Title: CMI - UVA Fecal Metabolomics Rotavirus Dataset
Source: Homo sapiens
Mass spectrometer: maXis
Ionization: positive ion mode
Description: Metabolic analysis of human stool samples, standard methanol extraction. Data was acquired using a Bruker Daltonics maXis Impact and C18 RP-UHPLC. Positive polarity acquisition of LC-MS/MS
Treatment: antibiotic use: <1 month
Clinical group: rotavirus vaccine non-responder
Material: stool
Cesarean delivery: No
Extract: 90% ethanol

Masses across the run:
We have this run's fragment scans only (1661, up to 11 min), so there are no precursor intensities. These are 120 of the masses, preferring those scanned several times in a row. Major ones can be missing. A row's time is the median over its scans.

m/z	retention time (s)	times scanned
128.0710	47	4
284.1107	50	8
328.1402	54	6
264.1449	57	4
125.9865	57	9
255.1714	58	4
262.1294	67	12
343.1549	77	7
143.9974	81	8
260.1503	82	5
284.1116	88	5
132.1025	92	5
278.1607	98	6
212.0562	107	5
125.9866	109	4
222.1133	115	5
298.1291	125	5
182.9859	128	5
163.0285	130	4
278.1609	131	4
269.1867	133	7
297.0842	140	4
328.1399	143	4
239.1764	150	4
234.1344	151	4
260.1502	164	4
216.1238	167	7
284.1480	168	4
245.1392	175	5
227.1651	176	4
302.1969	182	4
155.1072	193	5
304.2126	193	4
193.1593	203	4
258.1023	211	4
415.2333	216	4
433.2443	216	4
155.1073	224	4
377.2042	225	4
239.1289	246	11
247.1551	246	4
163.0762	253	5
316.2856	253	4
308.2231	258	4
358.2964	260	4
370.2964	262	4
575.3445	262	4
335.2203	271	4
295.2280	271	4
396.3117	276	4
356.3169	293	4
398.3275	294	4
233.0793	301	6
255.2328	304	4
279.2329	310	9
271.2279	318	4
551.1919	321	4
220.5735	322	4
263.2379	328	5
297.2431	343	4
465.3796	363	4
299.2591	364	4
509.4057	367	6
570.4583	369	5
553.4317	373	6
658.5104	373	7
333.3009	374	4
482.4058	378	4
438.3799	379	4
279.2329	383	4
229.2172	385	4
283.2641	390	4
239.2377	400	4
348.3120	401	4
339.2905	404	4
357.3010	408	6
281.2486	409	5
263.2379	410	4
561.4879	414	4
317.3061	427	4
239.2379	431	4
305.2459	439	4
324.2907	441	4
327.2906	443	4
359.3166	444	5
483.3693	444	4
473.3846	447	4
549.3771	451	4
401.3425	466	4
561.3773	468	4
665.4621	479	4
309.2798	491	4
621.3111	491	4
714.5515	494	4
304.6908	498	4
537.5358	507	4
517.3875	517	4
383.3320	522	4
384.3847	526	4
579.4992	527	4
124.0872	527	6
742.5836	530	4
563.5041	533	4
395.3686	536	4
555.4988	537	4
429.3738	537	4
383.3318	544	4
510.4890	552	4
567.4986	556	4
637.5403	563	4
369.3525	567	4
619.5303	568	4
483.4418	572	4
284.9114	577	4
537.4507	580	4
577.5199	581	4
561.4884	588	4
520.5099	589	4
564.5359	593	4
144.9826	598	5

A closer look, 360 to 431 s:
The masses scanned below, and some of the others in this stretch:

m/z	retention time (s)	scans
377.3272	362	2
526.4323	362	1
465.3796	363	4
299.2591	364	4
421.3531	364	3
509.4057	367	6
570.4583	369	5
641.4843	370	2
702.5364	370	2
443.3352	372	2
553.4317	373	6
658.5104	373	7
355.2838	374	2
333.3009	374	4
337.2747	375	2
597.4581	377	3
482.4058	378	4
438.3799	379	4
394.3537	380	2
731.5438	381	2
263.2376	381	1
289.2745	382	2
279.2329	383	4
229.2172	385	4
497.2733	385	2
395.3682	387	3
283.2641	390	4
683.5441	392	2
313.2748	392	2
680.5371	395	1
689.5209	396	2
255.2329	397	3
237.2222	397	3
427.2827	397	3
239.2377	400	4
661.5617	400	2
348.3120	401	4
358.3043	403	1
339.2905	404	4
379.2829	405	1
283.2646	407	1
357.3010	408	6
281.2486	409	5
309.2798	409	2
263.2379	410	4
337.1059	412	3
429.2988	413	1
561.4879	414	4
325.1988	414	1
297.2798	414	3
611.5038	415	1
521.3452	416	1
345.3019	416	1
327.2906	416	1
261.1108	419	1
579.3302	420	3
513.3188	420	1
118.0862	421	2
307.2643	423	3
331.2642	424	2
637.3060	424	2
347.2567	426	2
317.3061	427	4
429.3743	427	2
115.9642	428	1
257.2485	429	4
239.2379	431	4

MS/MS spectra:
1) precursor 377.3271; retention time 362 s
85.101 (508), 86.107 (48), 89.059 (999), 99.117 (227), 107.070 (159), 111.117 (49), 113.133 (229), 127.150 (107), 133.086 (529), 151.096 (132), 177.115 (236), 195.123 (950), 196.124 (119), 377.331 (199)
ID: C21H45O5+; most likely C21H44O5 as [M+H]+. No structure assigned. (p = 0.98). Class: Organooxygen compounds.
Annotated peaks:
  85.101: C6H13+
  99.117: C7H15+
  107.070: C4H11O3+
  111.117: C8H15+
  113.133: C8H17+
  151.096: C6H15O4+
  195.123: C8H19O5+
Chance of each structure for C21H44O5 [M+H]+:
  0.43 2-[2-[2-(2-tridecoxyethoxy)ethoxy]ethoxy]ethanol, CCCCCCCCCCCCCOCCOCCOCCOCCO
  0.05 2-[2-[2-[2-(11-methyldodecoxy)ethoxy]ethoxy]ethoxy]ethanol, CC(C)CCCCCCCCCCOCCOCCOCCOCCO
  0.52 other

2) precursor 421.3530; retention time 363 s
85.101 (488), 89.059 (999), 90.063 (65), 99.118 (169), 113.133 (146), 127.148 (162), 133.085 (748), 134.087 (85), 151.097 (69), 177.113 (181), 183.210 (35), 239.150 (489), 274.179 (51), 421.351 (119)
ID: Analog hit: Laureth-5 | CCCCCCCCCCCCOCCOCCOCCOCCOCCO | [M+H]+ | delta +14.0157 | +CH2. Ion C23H49O6+, neutral C23H48O6. Likely change: one more CH2 (methylated form or homolog). The link is tentative.
Annotated peaks:
  85.101: C6H13+
  99.118: C7H15+
  113.133: C8H17+
  127.148: C9H19+
  151.097: C6H15O4+
  183.210: C13H27+
  239.150: C10H23O6+
  421.351: C23H49O6+ precursor

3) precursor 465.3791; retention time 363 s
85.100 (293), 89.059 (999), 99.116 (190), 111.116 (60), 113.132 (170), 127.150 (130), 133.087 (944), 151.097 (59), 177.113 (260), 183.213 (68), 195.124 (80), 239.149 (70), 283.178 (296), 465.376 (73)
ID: C25H53O7+; most likely C25H52O7 as [M+H]+. No structure assigned. (p = 0.97). Class: Organooxygen compounds.
Annotated peaks:
  99.116: C7H15+
  111.116: C8H15+
  151.097: C6H15O4+
  195.124: C8H19O5+
  239.149: C10H23O6+
  465.376: C25H53O7+ precursor

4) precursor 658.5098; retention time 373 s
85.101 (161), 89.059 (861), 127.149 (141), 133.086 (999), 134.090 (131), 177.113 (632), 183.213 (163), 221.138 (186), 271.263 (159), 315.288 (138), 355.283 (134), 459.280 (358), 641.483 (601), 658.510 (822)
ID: Tentatively C13-Alcohol-10-ethoxylate, CCCCCCCCCCCCCOCCOCCOCCOCCOCCOCCOCCOCCOCCOCCO or a related isomer (C33H68O11, [M+NH4]+). (p = 0.52). Class: Organooxygen compounds.
Annotated peaks:
  85.101: C6H13+
  89.059: C4H9O2+
  127.149: C9H19+
  133.086: C6H13O3+
  177.113: C8H17O4+
  221.138: C10H21O5+
  271.263: C17H35O2+
  355.283: C21H39O4+
  459.280: C20H43O11+
  641.483: C33H69O11+ loss of NH3
  658.510: C33H72NO11+ precursor
Chance of each structure for C33H68O11 [M+NH4]+:
  0.40 C13-Alcohol-10-ethoxylate, CCCCCCCCCCCCCOCCOCCOCCOCCOCCOCCOCCOCCOCCOCCO
  0.07 CC(C)CCCCCCCCCCOCCOCCOCCOCCOCCOCCOCCOCCOCCOCCO
  0.53 other

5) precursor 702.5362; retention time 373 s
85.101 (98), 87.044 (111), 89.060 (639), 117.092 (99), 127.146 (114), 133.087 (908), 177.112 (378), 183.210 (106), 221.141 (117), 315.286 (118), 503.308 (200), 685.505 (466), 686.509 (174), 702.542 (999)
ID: Small ions: 133.087 C6H13O3+, 89.060 C4H9O2+, 87.044 C4H7O2+, 85.101 C6H13+. Formula: undetermined. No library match.

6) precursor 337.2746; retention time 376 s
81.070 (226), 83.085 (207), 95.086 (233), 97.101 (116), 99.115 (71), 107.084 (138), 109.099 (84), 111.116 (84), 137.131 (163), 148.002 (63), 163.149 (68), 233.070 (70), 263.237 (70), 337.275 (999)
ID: The ion is C21H37O3+.

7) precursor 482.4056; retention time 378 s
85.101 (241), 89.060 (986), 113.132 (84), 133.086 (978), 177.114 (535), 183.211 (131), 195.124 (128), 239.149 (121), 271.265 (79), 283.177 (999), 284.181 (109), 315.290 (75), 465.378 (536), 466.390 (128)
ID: C25H56NO7+; most likely C25H52O7 as [M+NH4]+. No structure assigned. This scan alone may not settle the call. (p = 0.87).
Annotated peaks:
  85.101: C6H13+
  113.132: C8H17+
  183.211: C13H27+
  239.149: C10H23O6+
  465.378: C25H53O7+ loss of NH3
Chance of each structure for C25H52O7 [M+NH4]+:
  0.20 CCCCCCCCCCCCCOCCOCCOCCOCCOCCOCCO
  0.09 CCCCCCCCCCCC(C)OCCOCCOCCOCCOCCOCCO (in silico)
  0.71 other

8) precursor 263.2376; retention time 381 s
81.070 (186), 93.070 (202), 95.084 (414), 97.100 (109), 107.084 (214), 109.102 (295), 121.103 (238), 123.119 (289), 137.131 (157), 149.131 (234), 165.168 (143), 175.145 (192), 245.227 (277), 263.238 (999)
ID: The ion is C18H31O+.

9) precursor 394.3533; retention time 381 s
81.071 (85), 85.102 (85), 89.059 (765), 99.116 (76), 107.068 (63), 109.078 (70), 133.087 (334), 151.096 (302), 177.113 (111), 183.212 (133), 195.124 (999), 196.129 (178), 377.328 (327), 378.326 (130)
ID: C21H48NO5+; most likely C21H44O5 as [M+NH4]+. No structure assigned. This scan alone may not settle the call. (p = 0.91).
Annotated peaks:
  81.071: C6H9+
  85.102: C6H13+
  151.096: C6H15O4+
  195.124: C8H19O5+
  377.328: C21H45O5+ loss of NH3
Chance of each structure for C21H44O5 [M+NH4]+:
  0.12 2-[2-[2-(2-tridecoxyethoxy)ethoxy]ethoxy]ethanol, CCCCCCCCCCCCCOCCOCCOCCOCCO
  0.06 2-[2-[2-(2-tridecan-7-yloxyethoxy)ethoxy]ethoxy]ethanol, CCCCCCC(CCCCCC)OCCOCCOCCOCCO
  0.04 CCCCCCCCCCCC(C)OCCOCCOCCOCCO (in silico)
  0.78 other

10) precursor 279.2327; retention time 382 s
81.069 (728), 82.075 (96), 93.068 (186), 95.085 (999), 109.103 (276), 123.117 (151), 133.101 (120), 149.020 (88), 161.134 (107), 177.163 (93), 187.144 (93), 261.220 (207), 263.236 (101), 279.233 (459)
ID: The ion is C18H31O2+. This scan alone may not settle the call. (p = 0.98).
Annotated peaks:
  81.069: C6H9+
  95.085: C7H11+
  123.117: C9H15+
  133.101: C10H13+
  177.163: C13H21+
  279.233: C18H31O2+ precursor

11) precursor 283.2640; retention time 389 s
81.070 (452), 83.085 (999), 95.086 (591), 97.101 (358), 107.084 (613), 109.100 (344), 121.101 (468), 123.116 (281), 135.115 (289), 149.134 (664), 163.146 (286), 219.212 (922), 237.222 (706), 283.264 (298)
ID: A weak lead: FA 16:1 ethyl ester, C18H34O2, [M+H]+. This scan alone may not settle the call. (p = 0.68).
Annotated peaks:
  81.070: C6H9+
  83.085: C6H11+
  95.086: C7H11+
  97.101: C7H13+
  109.100: C8H13+
  121.101: C9H13+
  237.222: C16H29O+ loss of C2H6O
  283.264: C18H35O2+ precursor

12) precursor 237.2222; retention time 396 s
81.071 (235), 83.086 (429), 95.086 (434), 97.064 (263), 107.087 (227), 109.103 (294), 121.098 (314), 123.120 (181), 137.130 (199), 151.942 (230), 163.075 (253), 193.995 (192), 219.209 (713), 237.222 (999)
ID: The ion is C16H29O+.

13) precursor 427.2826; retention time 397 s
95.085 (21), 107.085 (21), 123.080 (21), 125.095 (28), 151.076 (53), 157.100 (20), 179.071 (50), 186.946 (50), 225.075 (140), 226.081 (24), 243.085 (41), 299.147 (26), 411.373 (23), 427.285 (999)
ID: Small ions: 151.076 C9H11O2+, 107.085 C8H11+. Formula: undetermined. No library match.

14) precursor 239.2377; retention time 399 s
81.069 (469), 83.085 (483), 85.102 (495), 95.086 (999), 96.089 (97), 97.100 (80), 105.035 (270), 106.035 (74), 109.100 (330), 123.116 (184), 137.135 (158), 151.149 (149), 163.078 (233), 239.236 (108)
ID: Tentative composition C16H31O+. This scan alone may not settle the call.

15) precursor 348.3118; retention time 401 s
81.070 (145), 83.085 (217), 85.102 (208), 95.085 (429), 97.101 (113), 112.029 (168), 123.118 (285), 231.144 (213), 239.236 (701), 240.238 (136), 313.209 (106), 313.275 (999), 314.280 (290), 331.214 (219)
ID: Likely the lipid MG 16:0 (C19H38O4, [M+NH4]+). (p = 0.76).
Annotated peaks:
  81.070: C6H9+
  83.085: C6H11+
  95.085: C7H11+
  97.101: C7H13+
  123.118: C9H15+
  239.236: C16H31O+
  313.275: C19H37O3+ loss of H2O + NH3

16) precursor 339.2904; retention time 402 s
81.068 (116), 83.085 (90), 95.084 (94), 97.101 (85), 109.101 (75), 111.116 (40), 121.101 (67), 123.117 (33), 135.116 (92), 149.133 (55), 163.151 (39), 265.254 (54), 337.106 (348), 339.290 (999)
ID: The ion is C21H39O3+. This scan alone may not settle the call.

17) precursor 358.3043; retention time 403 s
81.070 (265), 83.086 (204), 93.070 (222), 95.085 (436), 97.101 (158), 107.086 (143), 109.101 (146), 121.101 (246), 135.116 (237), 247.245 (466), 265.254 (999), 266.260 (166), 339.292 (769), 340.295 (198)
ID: The ion is C21H41O4+. What was isolated is the M+1 isotope of that ion.

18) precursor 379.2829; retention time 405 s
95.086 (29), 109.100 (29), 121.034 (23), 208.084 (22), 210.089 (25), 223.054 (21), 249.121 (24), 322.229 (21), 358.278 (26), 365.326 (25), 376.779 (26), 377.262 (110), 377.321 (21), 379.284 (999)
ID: The ion is C21H40NaO4+. Another ion of the same compound would help confirm this.

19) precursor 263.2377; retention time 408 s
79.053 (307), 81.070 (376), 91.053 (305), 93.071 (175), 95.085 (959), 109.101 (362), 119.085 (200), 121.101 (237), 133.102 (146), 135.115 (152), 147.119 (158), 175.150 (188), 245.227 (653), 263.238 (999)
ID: The ion is C18H31O+. This scan alone may not settle the call. (p = 0.98).
Annotated peaks:
  81.070: C6H9+
  95.085: C7H11+
  109.101: C8H13+
  119.085: C9H11+
  121.101: C9H13+
  133.102: C10H13+
  245.227: C18H29+ loss of H2O
  263.238: C18H31O+ precursor

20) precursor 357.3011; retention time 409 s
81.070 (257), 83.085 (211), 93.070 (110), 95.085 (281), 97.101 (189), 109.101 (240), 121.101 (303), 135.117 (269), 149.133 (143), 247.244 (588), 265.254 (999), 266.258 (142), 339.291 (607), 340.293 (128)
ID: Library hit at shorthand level: MG 18:1 | C21H40O4 | [M+H]+. The chain is known only by its carbons and double bonds. Class: monoacylglycerol.
Annotated peaks:
  81.070: C6H9+
  83.085: C6H11+
  93.070: C7H9+
  95.085: C7H11+
  97.101: C7H13+
  109.101: C8H13+
  121.101: C9H13+
  135.117: C10H15+
  149.133: C11H17+
  339.291: C21H39O3+ loss of H2O

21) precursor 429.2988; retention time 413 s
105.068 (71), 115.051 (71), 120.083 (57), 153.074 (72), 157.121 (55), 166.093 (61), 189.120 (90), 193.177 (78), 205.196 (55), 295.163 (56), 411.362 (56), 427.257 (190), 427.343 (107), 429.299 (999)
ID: Formula: undetermined. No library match.

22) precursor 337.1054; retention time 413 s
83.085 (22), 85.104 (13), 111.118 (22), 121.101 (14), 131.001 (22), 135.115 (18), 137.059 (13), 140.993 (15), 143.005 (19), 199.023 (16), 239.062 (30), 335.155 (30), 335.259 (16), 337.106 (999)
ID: Tentative composition C18H18NaO5+.

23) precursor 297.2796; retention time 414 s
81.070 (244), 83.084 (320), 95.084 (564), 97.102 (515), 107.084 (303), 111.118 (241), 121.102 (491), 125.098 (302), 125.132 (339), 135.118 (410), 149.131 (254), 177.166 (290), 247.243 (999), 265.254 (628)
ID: The ion is C19H37O2+. This scan alone may not settle the call.

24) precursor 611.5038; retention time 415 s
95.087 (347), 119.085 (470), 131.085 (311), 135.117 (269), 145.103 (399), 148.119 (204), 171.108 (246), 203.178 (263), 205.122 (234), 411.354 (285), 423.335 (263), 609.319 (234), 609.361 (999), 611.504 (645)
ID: Small ions: 135.117 C10H15+, 119.085 C9H11+. Formula: undetermined. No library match.

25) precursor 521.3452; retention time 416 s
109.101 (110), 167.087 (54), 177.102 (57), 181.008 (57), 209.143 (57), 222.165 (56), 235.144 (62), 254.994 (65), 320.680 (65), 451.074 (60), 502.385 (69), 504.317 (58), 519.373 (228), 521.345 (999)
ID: Mass differences fit NH3 to 504.317. Small ions: 109.101 C8H13+. Formula: undetermined. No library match.

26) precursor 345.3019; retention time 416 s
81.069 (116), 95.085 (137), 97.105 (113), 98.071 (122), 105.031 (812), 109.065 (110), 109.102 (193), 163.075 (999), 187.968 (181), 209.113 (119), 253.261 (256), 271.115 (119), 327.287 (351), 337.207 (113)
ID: Small ions: 109.102 C8H13+, 98.071 C4H8N3+, 95.085 C7H11+, 81.069 C6H9+. Formula: undetermined. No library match.

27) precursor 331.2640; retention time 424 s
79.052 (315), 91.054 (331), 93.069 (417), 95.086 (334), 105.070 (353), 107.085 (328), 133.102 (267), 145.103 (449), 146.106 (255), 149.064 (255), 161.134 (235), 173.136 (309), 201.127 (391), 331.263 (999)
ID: The ion is C22H35O2+.

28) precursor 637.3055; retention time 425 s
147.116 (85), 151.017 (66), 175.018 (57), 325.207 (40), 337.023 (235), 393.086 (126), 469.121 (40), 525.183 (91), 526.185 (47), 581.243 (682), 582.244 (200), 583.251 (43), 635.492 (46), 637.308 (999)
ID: Tentative composition C33H51O8P2+. (p = 0.58).
Annotated peaks:
  147.116: C11H15+
  337.023: C11H15O8P2+
  393.086: C15H23O8P2+
  525.183: C25H35O8P2+
  581.243: C29H43O8P2+ loss of C4H8
  637.308: C33H51O8P2+ precursor
Chance of each structure for C33H50O8P2 [M+H]+:
  0.47 CC(C)(C)c1ccc(OP2(=O)OCC3(CO2)COP(=O)(Oc2ccc(C(C)(C)C)cc2C(C)(C)C)OC3)c(C(C)(C)C)c1
  0.53 other

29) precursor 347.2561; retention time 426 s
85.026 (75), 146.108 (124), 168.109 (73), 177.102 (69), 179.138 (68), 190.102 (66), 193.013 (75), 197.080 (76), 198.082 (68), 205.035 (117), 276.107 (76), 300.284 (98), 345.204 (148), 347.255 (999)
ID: Tentative composition C20H36NaO3+. Another ion of the same compound would help confirm this.

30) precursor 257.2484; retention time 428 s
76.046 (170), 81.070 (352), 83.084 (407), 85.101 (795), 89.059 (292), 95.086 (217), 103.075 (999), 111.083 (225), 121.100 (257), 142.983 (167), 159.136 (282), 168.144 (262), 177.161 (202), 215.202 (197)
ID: Mass differences fit C3H6 to 215.202. Small ions: 85.101 C6H13+. Formula: undetermined. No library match.

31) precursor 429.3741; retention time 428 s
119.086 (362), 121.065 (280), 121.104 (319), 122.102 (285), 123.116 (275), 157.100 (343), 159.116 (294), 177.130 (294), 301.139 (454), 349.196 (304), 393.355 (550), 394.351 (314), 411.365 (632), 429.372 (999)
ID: Tentative composition C29H49O2+. Some main peaks are unassigned, so the spectrum may be mixed.

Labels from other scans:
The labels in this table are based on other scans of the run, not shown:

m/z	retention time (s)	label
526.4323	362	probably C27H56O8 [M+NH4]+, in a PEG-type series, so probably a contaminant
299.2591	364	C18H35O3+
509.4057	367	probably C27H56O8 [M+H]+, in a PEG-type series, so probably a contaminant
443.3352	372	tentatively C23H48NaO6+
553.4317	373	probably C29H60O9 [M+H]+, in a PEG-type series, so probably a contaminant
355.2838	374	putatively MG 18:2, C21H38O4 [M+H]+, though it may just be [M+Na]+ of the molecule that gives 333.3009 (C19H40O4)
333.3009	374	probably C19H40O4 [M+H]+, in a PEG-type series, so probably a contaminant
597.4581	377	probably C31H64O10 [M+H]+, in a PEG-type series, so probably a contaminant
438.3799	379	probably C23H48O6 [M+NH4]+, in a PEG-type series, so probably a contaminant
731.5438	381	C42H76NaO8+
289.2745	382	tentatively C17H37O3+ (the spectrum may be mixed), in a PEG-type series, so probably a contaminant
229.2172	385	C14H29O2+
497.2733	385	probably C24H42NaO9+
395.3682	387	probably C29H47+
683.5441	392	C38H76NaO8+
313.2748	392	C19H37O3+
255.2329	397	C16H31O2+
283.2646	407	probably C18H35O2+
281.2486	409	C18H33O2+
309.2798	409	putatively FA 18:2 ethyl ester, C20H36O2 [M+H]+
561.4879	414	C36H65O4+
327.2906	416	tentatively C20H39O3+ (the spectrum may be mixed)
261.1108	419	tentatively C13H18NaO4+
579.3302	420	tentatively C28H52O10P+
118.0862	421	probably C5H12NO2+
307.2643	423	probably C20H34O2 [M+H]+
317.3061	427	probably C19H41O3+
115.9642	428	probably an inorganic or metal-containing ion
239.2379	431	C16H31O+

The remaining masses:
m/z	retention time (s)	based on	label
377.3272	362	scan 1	probably C21H44O5 [M+H]+, in a PEG-type series, so probably a contaminant
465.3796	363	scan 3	probably C25H52O7 [M+H]+, in a PEG-type series, so probably a contaminant
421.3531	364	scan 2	probably C23H48O6 [M+H]+, in a PEG-type series, so probably a contaminant
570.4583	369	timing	probably [M+NH4]+ of the molecule that gives 553.4317 (C29H60O9), in a PEG-type series, so probably a contaminant
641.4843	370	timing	probably [M+H]+ of the molecule that gives 658.5104 (tentatively C13-Alcohol-10-ethoxylate or an isomer), usually a lab contaminant
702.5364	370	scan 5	not assigned
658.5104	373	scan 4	tentatively C13-Alcohol-10-ethoxylate or an isomer, C33H68O11 [M+NH4]+, usually a lab contaminant
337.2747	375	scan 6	probably C21H37O3+
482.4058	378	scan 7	probably C25H52O7 [M+NH4]+, in a PEG-type series, so probably a contaminant
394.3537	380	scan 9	probably C21H44O5 [M+NH4]+, in a PEG-type series, so probably a contaminant
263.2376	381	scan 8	probably C18H31O+
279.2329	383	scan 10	probably C18H31O2+
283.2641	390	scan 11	tentatively FA 16:1 ethyl ester, C18H34O2 [M+H]+
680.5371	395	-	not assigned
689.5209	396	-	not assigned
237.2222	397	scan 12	probably C16H29O+
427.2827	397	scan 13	not assigned
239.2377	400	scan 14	tentatively C16H31O+
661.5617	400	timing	probably [2M+H]+ of the molecule that gives 348.3120 (likely MG 16:0)
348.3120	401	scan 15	likely MG 16:0, C19H38O4 [M+NH4]+
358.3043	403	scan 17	perhaps an isotope peak of C21H41O4+
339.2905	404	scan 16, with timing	probably [M+H-H2O]+ of the molecule that gives 357.3010 (putatively MG 18:1)
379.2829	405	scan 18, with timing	probably [M+Na]+ of the molecule that gives 357.3010 (putatively MG 18:1)
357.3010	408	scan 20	putatively MG 18:1, C21H40O4 [M+H]+
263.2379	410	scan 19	probably C18H31O+
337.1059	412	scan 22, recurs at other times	tentatively C18H18NaO5+ (perhaps background, or a peak's tail)
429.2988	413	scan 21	not assigned
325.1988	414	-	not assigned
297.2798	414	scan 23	probably C19H37O2+
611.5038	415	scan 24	not assigned
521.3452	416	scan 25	not assigned
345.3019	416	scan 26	not assigned
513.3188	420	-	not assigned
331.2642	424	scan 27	probably C22H35O2+
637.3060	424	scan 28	tentatively C33H51O8P2+
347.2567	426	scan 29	tentatively C20H36NaO3+
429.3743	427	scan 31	tentatively C29H49O2+ (the spectrum may be mixed)
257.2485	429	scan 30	not assigned

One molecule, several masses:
- At 373 s, 2 masses probably come from one molecule, C29H60O9, in a PEG-type series, so probably a contaminant: 553.4317 [M+H]+ and 570.4583 [M+NH4]+.
- At 373 s, 2 masses probably come from one molecule, tentatively C13-Alcohol-10-ethoxylate or an isomer (C33H68O11), usually a lab contaminant: 658.5104 [M+NH4]+ and 641.4843 [M+H]+.
- At 401 s, 2 masses probably come from one molecule, likely MG 16:0 (C19H38O4): 348.3120 [M+NH4]+ and 661.5617 [2M+H]+.
- At 408 s, 3 masses probably come from one molecule, putatively MG 18:1 (C21H40O4): 357.3010 [M+H]+, 379.2829 [M+Na]+ and 339.2905 [M+H-H2O]+.